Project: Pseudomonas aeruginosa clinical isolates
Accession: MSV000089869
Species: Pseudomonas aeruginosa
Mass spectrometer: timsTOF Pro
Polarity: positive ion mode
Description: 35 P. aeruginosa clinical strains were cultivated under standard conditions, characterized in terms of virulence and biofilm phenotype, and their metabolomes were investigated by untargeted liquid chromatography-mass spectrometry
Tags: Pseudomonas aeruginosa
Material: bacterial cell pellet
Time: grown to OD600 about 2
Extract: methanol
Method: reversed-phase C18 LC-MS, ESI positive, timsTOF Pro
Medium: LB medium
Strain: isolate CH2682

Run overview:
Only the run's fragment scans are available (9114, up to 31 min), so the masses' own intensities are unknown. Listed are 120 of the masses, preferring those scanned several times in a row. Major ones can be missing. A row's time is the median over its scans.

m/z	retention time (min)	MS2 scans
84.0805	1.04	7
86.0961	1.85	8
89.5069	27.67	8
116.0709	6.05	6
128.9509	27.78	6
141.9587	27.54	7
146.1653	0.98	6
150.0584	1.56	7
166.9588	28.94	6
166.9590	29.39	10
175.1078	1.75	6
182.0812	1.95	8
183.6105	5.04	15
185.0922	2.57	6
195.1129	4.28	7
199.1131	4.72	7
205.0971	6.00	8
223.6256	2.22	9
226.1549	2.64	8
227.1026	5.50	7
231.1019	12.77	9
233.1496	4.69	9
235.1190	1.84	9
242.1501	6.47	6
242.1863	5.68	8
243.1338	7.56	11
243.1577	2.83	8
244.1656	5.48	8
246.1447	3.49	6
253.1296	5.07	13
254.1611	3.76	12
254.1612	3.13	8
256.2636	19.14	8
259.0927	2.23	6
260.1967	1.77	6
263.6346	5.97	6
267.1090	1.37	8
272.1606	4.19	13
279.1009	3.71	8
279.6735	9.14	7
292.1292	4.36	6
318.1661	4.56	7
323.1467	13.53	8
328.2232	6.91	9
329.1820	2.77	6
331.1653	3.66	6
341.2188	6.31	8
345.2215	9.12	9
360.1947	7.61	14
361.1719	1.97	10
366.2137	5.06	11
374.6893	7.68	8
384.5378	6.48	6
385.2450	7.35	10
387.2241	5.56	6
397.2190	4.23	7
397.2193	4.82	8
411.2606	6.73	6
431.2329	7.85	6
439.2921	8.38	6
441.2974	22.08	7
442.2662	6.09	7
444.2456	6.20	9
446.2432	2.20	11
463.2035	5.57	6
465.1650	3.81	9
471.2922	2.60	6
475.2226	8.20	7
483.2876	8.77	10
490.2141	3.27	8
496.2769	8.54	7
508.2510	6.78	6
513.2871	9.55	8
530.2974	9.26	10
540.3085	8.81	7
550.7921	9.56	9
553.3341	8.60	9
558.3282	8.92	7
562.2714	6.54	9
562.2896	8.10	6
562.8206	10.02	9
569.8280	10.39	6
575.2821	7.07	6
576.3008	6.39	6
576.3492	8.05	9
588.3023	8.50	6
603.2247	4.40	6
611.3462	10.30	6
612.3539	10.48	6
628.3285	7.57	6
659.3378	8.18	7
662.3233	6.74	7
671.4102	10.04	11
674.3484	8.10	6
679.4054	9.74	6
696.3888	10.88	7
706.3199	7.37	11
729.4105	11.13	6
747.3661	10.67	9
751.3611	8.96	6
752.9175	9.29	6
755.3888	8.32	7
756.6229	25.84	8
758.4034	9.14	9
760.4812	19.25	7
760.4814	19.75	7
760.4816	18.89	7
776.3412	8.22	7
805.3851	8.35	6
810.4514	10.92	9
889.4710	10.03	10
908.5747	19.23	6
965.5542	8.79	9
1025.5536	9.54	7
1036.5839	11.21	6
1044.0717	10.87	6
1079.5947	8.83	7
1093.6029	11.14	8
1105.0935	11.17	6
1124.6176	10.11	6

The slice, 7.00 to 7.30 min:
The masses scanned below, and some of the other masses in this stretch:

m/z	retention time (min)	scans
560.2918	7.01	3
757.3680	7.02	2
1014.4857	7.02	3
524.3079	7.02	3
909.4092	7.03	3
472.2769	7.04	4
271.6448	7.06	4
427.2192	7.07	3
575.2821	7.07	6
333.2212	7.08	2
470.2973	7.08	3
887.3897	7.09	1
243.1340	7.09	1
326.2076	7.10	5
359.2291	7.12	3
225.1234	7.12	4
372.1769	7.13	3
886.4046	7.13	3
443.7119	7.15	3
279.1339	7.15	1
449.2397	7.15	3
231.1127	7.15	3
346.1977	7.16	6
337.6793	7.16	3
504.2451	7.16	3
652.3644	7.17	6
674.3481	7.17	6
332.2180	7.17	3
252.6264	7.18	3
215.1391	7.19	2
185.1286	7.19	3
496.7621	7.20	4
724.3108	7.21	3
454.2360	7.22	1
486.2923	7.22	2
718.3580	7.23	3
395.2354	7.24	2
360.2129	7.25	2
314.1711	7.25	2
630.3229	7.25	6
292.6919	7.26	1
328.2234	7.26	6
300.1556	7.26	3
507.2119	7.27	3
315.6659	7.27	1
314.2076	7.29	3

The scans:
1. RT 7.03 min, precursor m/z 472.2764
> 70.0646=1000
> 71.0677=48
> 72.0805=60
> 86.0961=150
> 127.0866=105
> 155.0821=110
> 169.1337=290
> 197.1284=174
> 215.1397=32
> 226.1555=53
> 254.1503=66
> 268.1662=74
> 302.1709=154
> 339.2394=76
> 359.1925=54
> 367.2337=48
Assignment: C21H38N5O7+; most likely C21H37N5O7 as [M+H]+. No structure assigned. Confidence 0.90. Likely class: Polypeptides. This scan alone may not settle the call.
Annotated peaks:
  m/z 70.0646 C4H8N+
  m/z 72.0805 C4H10N+
  m/z 86.0961 C5H12N+
  m/z 127.0866 C6H11N2O+
  m/z 155.0821 C7H11N2O2+
  m/z 169.1337 C9H17N2O+
  m/z 197.1284 C10H17N2O2+
  m/z 226.1555 C11H20N3O2+
  m/z 254.1503 C12H20N3O3+
  m/z 268.1662 C13H22N3O3+
  m/z 302.1709 C13H24N3O5+
  m/z 359.1925 C15H27N4O6+
  m/z 367.2337 C18H31N4O4+

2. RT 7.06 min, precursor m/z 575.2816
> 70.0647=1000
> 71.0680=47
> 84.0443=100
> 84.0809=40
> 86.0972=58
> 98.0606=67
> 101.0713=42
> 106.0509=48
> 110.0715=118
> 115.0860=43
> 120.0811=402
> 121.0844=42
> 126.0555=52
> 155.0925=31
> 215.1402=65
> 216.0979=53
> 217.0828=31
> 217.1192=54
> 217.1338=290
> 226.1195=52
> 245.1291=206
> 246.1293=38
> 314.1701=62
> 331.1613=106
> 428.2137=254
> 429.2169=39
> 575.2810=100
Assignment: [M+H]+ of C27H38N6O8; probably NC(=O)CCC(NC(=O)C1CCCN1C(=O)C1CCCN1C(=O)C(N)Cc1ccccc1)C(=O)NC(CO)C(=O)O or a near isomer. Confidence 0.71. Likely class: Polypeptides.
Annotated peaks:
  m/z 70.0647 C4H8N+
  m/z 84.0443 C4H6NO+
  m/z 84.0809 C5H10N+
  m/z 86.0972 C5H12N+
  m/z 98.0606 C5H8NO+
  m/z 101.0713 C4H9N2O+
  m/z 106.0509 C3H8NO3+
  m/z 110.0715 C5H8N3+
  m/z 115.0860 C5H11N2O+
  m/z 120.0811 C8H10N+
  m/z 126.0555 C6H8NO2+
  m/z 216.0979 C8H14N3O4+
  m/z 217.1338 C13H17N2O+
  m/z 226.1195 C10H16N3O3+
  m/z 245.1291 C14H17N2O2+
  m/z 331.1613 C13H23N4O6+
  m/z 428.2137 C18H30N5O7+
  m/z 575.2810 C27H39N6O8+ (precursor)

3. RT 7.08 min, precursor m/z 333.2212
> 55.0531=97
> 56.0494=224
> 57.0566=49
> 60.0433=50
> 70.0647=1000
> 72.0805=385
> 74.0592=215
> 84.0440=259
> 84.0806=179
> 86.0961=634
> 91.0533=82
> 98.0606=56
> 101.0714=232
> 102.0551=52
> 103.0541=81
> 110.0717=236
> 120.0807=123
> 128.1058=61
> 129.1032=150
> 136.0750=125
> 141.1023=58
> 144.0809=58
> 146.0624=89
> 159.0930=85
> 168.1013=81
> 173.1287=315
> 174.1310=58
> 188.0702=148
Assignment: C15H30N3O5+; most likely C15H29N3O5 as [M+H]+. No structure assigned. What was isolated is the M+1 isotope of that ion. Confidence 0.74.

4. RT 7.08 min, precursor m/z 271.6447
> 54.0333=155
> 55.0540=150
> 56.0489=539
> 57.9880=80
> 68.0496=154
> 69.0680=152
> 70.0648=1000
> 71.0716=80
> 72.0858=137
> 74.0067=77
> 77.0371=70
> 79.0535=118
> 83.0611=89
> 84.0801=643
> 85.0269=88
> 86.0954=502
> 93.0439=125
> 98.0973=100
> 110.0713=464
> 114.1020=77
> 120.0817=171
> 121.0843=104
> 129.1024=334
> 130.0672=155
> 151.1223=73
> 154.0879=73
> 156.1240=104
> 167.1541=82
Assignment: By mass alone: 70.0648 C4H8N+, 68.0496 C4H6N+, 56.0489 C3H6N+, 55.0540 C4H7+, 54.0333 C3H4N+. Commonly read as 70.0648 (proline immonium), though other structures fit. Formula: undetermined. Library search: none.

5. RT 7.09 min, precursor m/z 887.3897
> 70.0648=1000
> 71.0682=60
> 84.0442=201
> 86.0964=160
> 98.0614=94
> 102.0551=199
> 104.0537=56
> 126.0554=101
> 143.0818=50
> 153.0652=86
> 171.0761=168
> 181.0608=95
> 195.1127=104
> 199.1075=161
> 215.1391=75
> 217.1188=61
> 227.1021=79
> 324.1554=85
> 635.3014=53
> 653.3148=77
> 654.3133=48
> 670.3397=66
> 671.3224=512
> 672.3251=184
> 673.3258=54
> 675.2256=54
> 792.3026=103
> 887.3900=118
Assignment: By mass alone: 171.0761 C7H11N2O3+, 126.0554 C6H8NO2+, 102.0551 C4H8NO2+, 86.0964 C5H12N+, 84.0442 C4H6NO+, 70.0648 C4H8N+. Commonly read as 86.0964 (leucine or isoleucine immonium), 84.0442 (glutamate or glutamine fragment), 70.0648 (proline immonium), though other structures fit. Formula: undetermined. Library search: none.

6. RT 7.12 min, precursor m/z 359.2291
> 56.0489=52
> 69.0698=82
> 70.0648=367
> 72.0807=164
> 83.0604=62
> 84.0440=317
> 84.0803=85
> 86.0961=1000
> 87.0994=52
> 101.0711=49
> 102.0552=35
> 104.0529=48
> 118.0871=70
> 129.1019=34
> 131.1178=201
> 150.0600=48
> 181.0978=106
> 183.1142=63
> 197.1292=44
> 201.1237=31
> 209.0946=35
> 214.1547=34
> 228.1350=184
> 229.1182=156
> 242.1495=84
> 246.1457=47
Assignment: [M+H]+ of C16H30N4O5; a weak lead is Ile-Gln-Val, CCC(C)C(N)C(=O)NC(CCC(N)=O)C(=O)NC(C(=O)O)C(C)C or something close to it. Confidence 0.52. Likely class: Carboxylic acids and derivatives.
Annotated peaks:
  m/z 56.0489 C3H6N+
  m/z 69.0698 C5H9+
  m/z 70.0648 C4H8N+
  m/z 72.0807 C4H10N+
  m/z 83.0604 C4H7N2+
  m/z 84.0440 C4H6NO+
  m/z 84.0803 C5H10N+
  m/z 86.0961 C5H12N+
  m/z 101.0711 C4H9N2O+
  m/z 118.0871 C5H12NO2+
  m/z 131.1178 C6H15N2O+
  m/z 181.0978 C9H13N2O2+
  m/z 197.1292 C10H17N2O2+
  m/z 228.1350 C10H18N3O3+
  m/z 229.1182 C10H17N2O4+
  m/z 242.1495 C11H20N3O3+
  m/z 246.1457 C10H20N3O4+
Ranked candidates for C16H30N4O5 [M+H]+:
  Ile-Gln-Val, CCC(C)C(N)C(=O)NC(CCC(N)=O)C(=O)NC(C(=O)O)C(C)C: 38%
  Leu-Gln-Val, CC(C)CC(N)C(=O)NC(CCC(N)=O)C(=O)NC(C(=O)O)C(C)C: 11%
  something else: 51%

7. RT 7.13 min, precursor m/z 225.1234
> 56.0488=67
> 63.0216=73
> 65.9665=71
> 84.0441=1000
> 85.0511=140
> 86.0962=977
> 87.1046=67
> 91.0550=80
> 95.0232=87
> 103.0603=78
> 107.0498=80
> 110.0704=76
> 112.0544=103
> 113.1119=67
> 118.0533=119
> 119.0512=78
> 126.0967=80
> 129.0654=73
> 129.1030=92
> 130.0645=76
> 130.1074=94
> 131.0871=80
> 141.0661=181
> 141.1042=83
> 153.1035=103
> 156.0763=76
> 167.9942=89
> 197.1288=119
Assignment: C11H17N2O3+; most likely C11H16N2O3 as [M+H]+. No structure assigned. Confidence 0.74. Likely class: Carboxylic acids and derivatives.
Annotated peaks:
  m/z 56.0488 C3H6N+
  m/z 84.0441 C4H6NO+
  m/z 86.0962 C5H12N+
  m/z 91.0550 C7H7+
  m/z 95.0232 C4H3N2O+
  m/z 107.0498 C7H7O+
  m/z 118.0533 C7H6N2+•
  m/z 129.0654 C5H9N2O2+
  m/z 129.1030 C6H13N2O+
  m/z 130.0645 C9H8N+
  m/z 141.0661 C6H9N2O2+
  m/z 197.1288 C10H17N2O2+
Ranked candidates:
  Pyroglutamylleucine, CC(C)CC(NC(=O)C1CCC(=O)N1)C(=O)O as [M+H-H2O]+: 14%
  CC(C)CC1NC(=O)C2=CC(O)CN2C1=O as [M+H]+: 4%
  something else: 82%

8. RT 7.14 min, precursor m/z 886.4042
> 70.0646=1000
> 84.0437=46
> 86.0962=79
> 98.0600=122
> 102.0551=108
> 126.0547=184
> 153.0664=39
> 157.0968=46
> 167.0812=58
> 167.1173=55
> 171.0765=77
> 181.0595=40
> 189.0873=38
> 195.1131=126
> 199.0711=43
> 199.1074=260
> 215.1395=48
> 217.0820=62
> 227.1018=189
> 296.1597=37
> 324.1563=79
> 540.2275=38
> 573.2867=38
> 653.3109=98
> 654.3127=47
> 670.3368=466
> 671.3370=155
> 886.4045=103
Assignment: By mass alone: 171.0765 C7H11N2O3+, 102.0551 C4H8NO2+, 98.0600 C5H8NO+, 86.0962 C5H12N+, 70.0646 C4H8N+. Commonly read as 70.0646 (proline immonium), though other structures fit. Formula: undetermined. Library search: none.

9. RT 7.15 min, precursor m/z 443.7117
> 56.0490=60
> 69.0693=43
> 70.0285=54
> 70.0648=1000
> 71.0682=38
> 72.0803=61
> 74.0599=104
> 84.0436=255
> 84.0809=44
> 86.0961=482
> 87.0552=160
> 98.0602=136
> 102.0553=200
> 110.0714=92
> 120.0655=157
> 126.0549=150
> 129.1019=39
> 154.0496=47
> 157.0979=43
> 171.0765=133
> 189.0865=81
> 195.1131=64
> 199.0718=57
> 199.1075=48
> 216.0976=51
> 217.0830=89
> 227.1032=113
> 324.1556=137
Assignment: By mass alone: 171.0765 C7H11N2O3+, 126.0549 C6H8NO2+, 120.0655 C4H10NO3+, 110.0714 C5H8N3+, 102.0553 C4H8NO2+, 98.0602 C5H8NO+, 87.0552 C3H7N2O+, 86.0961 C5H12N+, 74.0599 C3H8NO+, 72.0803 C4H10N+, 70.0648 C4H8N+, 70.0285 C3H4NO+, 56.0490 C3H6N+. Commonly read as 86.0961 (leucine or isoleucine immonium), 70.0648 (proline immonium), though other structures fit. Formula: undetermined. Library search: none.

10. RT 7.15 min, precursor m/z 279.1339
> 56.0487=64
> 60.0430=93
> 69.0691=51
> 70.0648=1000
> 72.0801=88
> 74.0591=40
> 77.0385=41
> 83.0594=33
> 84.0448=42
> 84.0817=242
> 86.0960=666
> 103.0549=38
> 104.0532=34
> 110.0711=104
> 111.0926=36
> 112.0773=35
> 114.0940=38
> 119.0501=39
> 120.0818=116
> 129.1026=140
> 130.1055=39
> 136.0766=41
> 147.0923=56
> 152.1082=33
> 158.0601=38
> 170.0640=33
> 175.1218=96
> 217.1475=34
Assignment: Ion formula probably C14H19N2O4+. This ion alone may not settle the call. Confidence 0.63.
Annotated peaks:
  m/z 56.0487 C3H6N+
  m/z 69.0691 C5H9+
  m/z 70.0648 C4H8N+
  m/z 72.0801 C4H10N+
  m/z 77.0385 C6H5+
  m/z 84.0448 C4H6NO+
  m/z 84.0817 C5H10N+
  m/z 86.0960 C5H12N+
  m/z 120.0818 C8H10N+
  m/z 129.1026 C6H13N2O+
  m/z 136.0766 C8H10NO+
  m/z 147.0923 C9H11N2+

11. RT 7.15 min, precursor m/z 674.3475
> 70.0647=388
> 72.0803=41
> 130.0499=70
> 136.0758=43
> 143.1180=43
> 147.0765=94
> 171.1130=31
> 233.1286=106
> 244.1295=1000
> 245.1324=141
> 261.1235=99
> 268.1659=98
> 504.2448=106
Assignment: [M+H]+ of C32H47N7O9; a weak lead is CC(N)C(=O)NC(C(=O)N1CCCC1C(=O)NC(Cc1ccc(O)cc1)C(=O)N1CCCC1C(=O)NC(CCC(N)=O)C(=O)O)C(C)C or something close to it. Confidence 0.55. Likely class: Carboxylic acids and derivatives.
Annotated peaks:
  m/z 70.0647 C4H8N+
  m/z 72.0803 C4H10N+
  m/z 130.0499 C5H8NO3+
  m/z 136.0758 C8H10NO+
  m/z 143.1180 C7H15N2O+
  m/z 147.0765 C5H11N2O3+
  m/z 233.1286 C13H17N2O2+
  m/z 244.1295 C10H18N3O4+
  m/z 261.1235 C14H17N2O3+
  m/z 268.1659 C13H22N3O3+
  m/z 504.2448 C24H34N5O7+

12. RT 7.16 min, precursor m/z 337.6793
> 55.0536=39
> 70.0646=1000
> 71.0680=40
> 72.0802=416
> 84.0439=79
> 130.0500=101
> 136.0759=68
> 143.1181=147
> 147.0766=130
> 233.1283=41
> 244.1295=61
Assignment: By mass alone: 136.0759 C8H10NO+, 130.0500 C5H8NO3+, 84.0439 C4H6NO+, 72.0802 C4H10N+, 70.0646 C4H8N+. Commonly read as 70.0646 (proline immonium), though other structures fit. Formula: undetermined. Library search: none.

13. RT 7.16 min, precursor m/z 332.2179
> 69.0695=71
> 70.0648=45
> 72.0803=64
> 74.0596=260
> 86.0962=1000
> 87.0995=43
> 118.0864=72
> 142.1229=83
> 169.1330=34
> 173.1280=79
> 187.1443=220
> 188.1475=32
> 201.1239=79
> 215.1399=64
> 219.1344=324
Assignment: [M+H]+ of C15H29N3O5; a weak lead is Ile-Thr-Val, CCC(C)C(N)C(=O)NC(C(=O)NC(C(=O)O)C(C)C)C(C)O or something close to it. Confidence 0.52. Likely class: Polypeptides.
Annotated peaks:
  m/z 69.0695 C5H9+
  m/z 70.0648 C4H8N+
  m/z 72.0803 C4H10N+
  m/z 74.0596 C3H8NO+
  m/z 86.0962 C5H12N+
  m/z 118.0864 C5H12NO2+
  m/z 142.1229 C8H16NO+
  m/z 173.1280 C8H17N2O2+
  m/z 187.1443 C9H19N2O2+
  m/z 201.1239 C9H17N2O3+
  m/z 215.1399 C10H19N2O3+
  m/z 219.1344 C9H19N2O4+
Ranked candidates for C15H29N3O5 [M+H]+:
  Ile-Thr-Val, CCC(C)C(N)C(=O)NC(C(=O)NC(C(=O)O)C(C)C)C(C)O: 41%
  Leu-Thr-Val, CC(C)CC(N)C(=O)NC(C(=O)NC(C(=O)O)C(C)C)C(C)O: 7%
  something else: 52%

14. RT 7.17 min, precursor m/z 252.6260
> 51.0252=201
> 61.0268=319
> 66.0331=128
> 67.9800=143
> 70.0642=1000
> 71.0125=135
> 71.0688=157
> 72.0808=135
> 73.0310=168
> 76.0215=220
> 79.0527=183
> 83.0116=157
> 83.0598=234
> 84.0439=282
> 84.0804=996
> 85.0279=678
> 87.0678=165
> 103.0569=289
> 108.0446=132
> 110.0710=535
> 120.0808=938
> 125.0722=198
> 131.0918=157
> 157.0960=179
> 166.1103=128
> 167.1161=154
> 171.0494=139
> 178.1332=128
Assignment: Formula: undetermined. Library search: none.

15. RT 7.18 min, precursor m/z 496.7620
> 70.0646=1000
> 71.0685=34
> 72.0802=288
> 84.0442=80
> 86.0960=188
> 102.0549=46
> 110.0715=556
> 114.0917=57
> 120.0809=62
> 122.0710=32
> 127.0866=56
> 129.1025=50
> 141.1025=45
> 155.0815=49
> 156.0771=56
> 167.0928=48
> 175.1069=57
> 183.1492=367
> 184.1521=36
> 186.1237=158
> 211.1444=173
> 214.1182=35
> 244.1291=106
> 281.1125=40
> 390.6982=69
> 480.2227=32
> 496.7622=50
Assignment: By mass alone: 156.0771 C6H10N3O2+, 127.0866 C6H11N2O+, 120.0809 C8H10N+, 114.0917 C6H12NO+, 110.0715 C5H8N3+, 86.0960 C5H12N+, 84.0442 C4H6NO+, 72.0802 C4H10N+, 70.0646 C4H8N+. Commonly read as 110.0715 (histidine immonium), 86.0960 (leucine or isoleucine immonium), 70.0646 (proline immonium), though other structures fit. Formula: undetermined. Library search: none.

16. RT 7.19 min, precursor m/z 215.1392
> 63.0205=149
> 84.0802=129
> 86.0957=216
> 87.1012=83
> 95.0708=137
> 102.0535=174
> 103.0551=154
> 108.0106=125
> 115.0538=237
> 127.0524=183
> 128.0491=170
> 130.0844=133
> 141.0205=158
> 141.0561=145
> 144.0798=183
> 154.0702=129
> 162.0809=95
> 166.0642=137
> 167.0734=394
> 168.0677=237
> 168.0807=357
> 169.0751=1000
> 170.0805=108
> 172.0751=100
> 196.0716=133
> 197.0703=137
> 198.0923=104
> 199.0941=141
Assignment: Ion formula C10H19N2O3+; adduct and structure open. This scan alone may not settle the call. Much of the strong signal is not assigned to this ion.

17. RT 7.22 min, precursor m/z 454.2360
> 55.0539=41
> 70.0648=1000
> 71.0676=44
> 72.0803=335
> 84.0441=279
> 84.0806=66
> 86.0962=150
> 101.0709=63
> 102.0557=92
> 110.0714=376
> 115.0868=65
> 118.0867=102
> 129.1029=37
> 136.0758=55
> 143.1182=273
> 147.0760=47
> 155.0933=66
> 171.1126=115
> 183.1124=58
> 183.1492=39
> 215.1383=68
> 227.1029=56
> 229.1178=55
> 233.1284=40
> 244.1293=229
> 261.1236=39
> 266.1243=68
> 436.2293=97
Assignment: By mass alone: 143.1182 C7H15N2O+, 136.0758 C8H10NO+, 118.0867 C5H12NO2+, 115.0868 C5H11N2O+, 110.0714 C5H8N3+, 101.0709 C4H9N2O+, 86.0962 C5H12N+, 84.0806 C5H10N+, 84.0441 C4H6NO+, 72.0803 C4H10N+, 70.0648 C4H8N+. Commonly read as 110.0714 (histidine immonium), 86.0962 (leucine or isoleucine immonium), 84.0441 (glutamate or glutamine fragment), though other structures fit. Formula: undetermined. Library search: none.

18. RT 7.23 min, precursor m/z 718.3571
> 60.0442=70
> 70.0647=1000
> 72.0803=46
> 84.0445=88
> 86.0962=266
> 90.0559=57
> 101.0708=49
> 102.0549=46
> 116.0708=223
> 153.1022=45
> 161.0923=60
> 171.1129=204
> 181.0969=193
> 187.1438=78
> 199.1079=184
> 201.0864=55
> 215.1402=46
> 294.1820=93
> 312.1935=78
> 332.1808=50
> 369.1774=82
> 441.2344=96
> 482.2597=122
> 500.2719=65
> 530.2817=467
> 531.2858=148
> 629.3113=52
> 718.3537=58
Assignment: By mass alone: 171.1129 C8H15N2O2+, 161.0923 C6H13N2O3+, 116.0708 C5H10NO2+, 86.0962 C5H12N+, 84.0445 C4H6NO+, 70.0647 C4H8N+, 60.0442 C2H6NO+. Commonly read as 86.0962 (leucine or isoleucine immonium), 70.0647 (proline immonium), though other structures fit. Formula: undetermined. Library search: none.

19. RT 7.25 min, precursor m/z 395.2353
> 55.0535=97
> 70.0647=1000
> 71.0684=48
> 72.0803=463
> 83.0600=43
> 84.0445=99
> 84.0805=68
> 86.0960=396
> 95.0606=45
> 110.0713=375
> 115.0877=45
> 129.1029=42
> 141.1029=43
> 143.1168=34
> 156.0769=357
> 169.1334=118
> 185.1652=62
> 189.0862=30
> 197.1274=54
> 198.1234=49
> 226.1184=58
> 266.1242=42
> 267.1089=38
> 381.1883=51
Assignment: By mass alone: 169.1334 C9H17N2O+, 156.0769 C6H10N3O2+, 110.0713 C5H8N3+, 86.0960 C5H12N+, 84.0805 C5H10N+, 84.0445 C4H6NO+, 72.0803 C4H10N+, 70.0647 C4H8N+. Commonly read as 110.0713 (histidine immonium), 86.0960 (leucine or isoleucine immonium), 70.0647 (proline immonium), though other structures fit. Formula: undetermined. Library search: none.

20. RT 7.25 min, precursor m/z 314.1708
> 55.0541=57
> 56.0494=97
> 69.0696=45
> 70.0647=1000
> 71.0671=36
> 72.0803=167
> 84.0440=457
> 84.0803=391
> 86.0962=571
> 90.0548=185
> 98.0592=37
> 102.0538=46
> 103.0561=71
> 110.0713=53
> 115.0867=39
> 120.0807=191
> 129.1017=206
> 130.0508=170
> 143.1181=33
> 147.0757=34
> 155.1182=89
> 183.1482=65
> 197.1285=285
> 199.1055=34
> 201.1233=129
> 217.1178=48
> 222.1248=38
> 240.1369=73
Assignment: Ion formula probably C14H24N3O5+. Confidence 0.58.
Annotated peaks:
  m/z 55.0541 C4H7+
  m/z 56.0494 C3H6N+
  m/z 69.0696 C5H9+
  m/z 70.0647 C4H8N+
  m/z 72.0803 C4H10N+
  m/z 84.0440 C4H6NO+
  m/z 84.0803 C5H10N+
  m/z 86.0962 C5H12N+
  m/z 90.0548 C3H8NO2+
  m/z 110.0713 C5H8N3+
  m/z 120.0807 C8H10N+
  m/z 129.1017 C6H13N2O+
  m/z 130.0508 C5H8NO3+
  m/z 155.1182 C8H15N2O+
  m/z 197.1285 C10H17N2O2+
  m/z 201.1233 C9H17N2O3+
  m/z 217.1178 C9H17N2O4+

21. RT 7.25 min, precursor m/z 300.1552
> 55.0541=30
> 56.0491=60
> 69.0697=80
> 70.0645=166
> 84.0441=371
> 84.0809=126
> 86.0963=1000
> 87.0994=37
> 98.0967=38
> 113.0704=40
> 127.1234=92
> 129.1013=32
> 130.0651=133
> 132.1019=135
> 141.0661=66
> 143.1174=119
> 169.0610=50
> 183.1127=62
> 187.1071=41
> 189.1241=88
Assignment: C13H22N3O5+; most likely C13H21N3O5 as [M+H]+. No structure assigned. Confidence 0.75.
Annotated peaks:
  m/z 56.0491 C3H6N+
  m/z 69.0697 C5H9+
  m/z 70.0645 C4H8N+
  m/z 84.0441 C4H6NO+
  m/z 84.0809 C5H10N+
  m/z 86.0963 C5H12N+
  m/z 113.0704 C5H9N2O+
  m/z 127.1234 C7H15N2+
  m/z 130.0651 C9H8N+
  m/z 132.1019 C6H14NO2+
  m/z 141.0661 C6H9N2O2+
  m/z 143.1174 C7H15N2O+
  m/z 169.0610 C7H9N2O3+
  m/z 183.1127 C9H15N2O2+
  m/z 187.1071 C8H15N2O3+
  m/z 189.1241 C8H17N2O3+
Ranked candidates for C13H21N3O5 [M+H]+:
  CCC(C)C(NC(=O)CNC(=O)C1CCC(=O)N1)C(=O)O (in silico): 13%
  something else: 87%

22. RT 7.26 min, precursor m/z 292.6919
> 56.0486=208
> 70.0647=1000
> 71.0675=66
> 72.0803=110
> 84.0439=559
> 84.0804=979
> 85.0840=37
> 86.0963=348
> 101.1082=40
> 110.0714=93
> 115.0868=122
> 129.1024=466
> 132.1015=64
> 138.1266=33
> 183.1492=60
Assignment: By mass alone: 86.0963 C5H12N+, 84.0804 C5H10N+, 84.0439 C4H6NO+, 72.0803 C4H10N+, 70.0647 C4H8N+. Commonly read as 86.0963 (leucine or isoleucine immonium), 84.0804 (lysine or pipecolate immonium), 84.0439 (glutamate or glutamine fragment), though other structures fit. Formula: undetermined. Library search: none.

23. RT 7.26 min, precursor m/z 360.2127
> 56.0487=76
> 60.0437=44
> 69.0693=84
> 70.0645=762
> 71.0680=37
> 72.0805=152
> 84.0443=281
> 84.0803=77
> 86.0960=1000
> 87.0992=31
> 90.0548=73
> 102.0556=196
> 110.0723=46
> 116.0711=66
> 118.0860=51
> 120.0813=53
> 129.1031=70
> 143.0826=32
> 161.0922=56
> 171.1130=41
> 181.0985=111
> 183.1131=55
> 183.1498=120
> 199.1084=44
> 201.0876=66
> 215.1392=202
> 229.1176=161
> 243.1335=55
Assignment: [M+H]+ of C16H29N3O6; a weak lead is Ile-Glu-Val, CCC(C)C(N)C(=O)NC(CCC(=O)O)C(=O)NC(C(=O)O)C(C)C or something close to it. Confidence 0.52.
Annotated peaks:
  m/z 56.0487 C3H6N+
  m/z 60.0437 C2H6NO+
  m/z 69.0693 C5H9+
  m/z 70.0645 C4H8N+
  m/z 72.0805 C4H10N+
  m/z 84.0443 C4H6NO+
  m/z 84.0803 C5H10N+
  m/z 86.0960 C5H12N+
  m/z 90.0548 C3H8NO2+
  m/z 102.0556 C4H8NO2+
  m/z 110.0723 C5H8N3+
  m/z 116.0711 C5H10NO2+
  m/z 118.0860 C5H12NO2+
  m/z 120.0813 C8H10N+
  m/z 129.1031 C6H13N2O+
  m/z 161.0922 C6H13N2O3+
  m/z 171.1130 C8H15N2O2+
  m/z 183.1131 C9H15N2O2+
  m/z 183.1498 C10H19N2O+
  m/z 199.1084 C9H15N2O3+
  m/z 201.0876 C8H13N2O4+
  m/z 215.1392 C10H19N2O3+
  m/z 229.1176 C10H17N2O4+
  m/z 243.1335 C11H19N2O4+
Ranked candidates for C16H29N3O6 [M+H]+:
  Ile-Glu-Val, CCC(C)C(N)C(=O)NC(CCC(=O)O)C(=O)NC(C(=O)O)C(C)C: 43%
  Leu-Glu-Val, CC(C)CC(N)C(=O)NC(CCC(=O)O)C(=O)NC(C(=O)O)C(C)C: 9%
  something else: 48%

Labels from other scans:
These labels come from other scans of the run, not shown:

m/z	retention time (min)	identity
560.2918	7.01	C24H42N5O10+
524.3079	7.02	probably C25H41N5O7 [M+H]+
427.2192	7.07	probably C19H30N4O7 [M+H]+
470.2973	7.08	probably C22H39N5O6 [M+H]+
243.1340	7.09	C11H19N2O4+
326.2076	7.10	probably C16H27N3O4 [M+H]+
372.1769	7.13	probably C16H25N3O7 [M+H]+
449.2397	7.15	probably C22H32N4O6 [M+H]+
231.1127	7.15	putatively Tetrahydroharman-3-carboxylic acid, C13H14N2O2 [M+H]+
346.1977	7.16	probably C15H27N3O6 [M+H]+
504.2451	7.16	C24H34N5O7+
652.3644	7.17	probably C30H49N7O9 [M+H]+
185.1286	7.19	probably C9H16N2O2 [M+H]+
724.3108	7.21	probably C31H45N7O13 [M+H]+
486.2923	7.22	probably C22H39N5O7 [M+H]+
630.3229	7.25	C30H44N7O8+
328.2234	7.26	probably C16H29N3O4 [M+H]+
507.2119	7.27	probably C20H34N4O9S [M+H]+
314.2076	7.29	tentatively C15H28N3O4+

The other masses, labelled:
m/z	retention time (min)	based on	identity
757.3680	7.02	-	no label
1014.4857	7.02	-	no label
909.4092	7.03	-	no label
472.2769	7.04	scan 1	probably C21H37N5O7 [M+H]+
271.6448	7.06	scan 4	no label
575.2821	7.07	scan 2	likely NC(=O)CCC(NC(=O)C1CCCN1C(=O)C1CCCN1C(=O)C(N)Cc1ccccc1)C(=O)NC(CO)C(=O)O or an isomer, C27H38N6O8 [M+H]+
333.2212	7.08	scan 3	perhaps an isotope peak of C15H30N3O5+
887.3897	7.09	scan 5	no label
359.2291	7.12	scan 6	tentatively Ile-Gln-Val or an isomer, C16H30N4O5 [M+H]+
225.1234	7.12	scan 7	probably C11H16N2O3 [M+H]+
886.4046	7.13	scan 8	no label
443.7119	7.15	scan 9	no label
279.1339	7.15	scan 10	tentatively C14H19N2O4+
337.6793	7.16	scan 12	no label
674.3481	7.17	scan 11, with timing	tentatively CC(N)C(=O)NC(C(=O)N1CCCC1C(=O)NC(Cc1ccc(O)cc1)C(=O)N1CCCC1C(=O)NC(CCC(N)=O)C(=O)O)C(C)C or an isomer, C32H47N7O9 [M+H]+, though it may just be [M+Na]+ of the molecule that gives 652.3644 (C30H49N7O9)
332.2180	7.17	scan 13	tentatively Ile-Thr-Val or an isomer, C15H29N3O5 [M+H]+
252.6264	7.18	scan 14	no label
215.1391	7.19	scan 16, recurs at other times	probably C10H19N2O3+ (the spectrum may be mixed) (perhaps background, or a peak's tail)
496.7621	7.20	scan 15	no label
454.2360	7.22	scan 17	no label
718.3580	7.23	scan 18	no label
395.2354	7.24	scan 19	no label
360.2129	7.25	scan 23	tentatively Ile-Glu-Val or an isomer, C16H29N3O6 [M+H]+
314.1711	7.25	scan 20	tentatively C14H24N3O5+
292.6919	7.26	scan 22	no label
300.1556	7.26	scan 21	probably C13H21N3O5 [M+H]+
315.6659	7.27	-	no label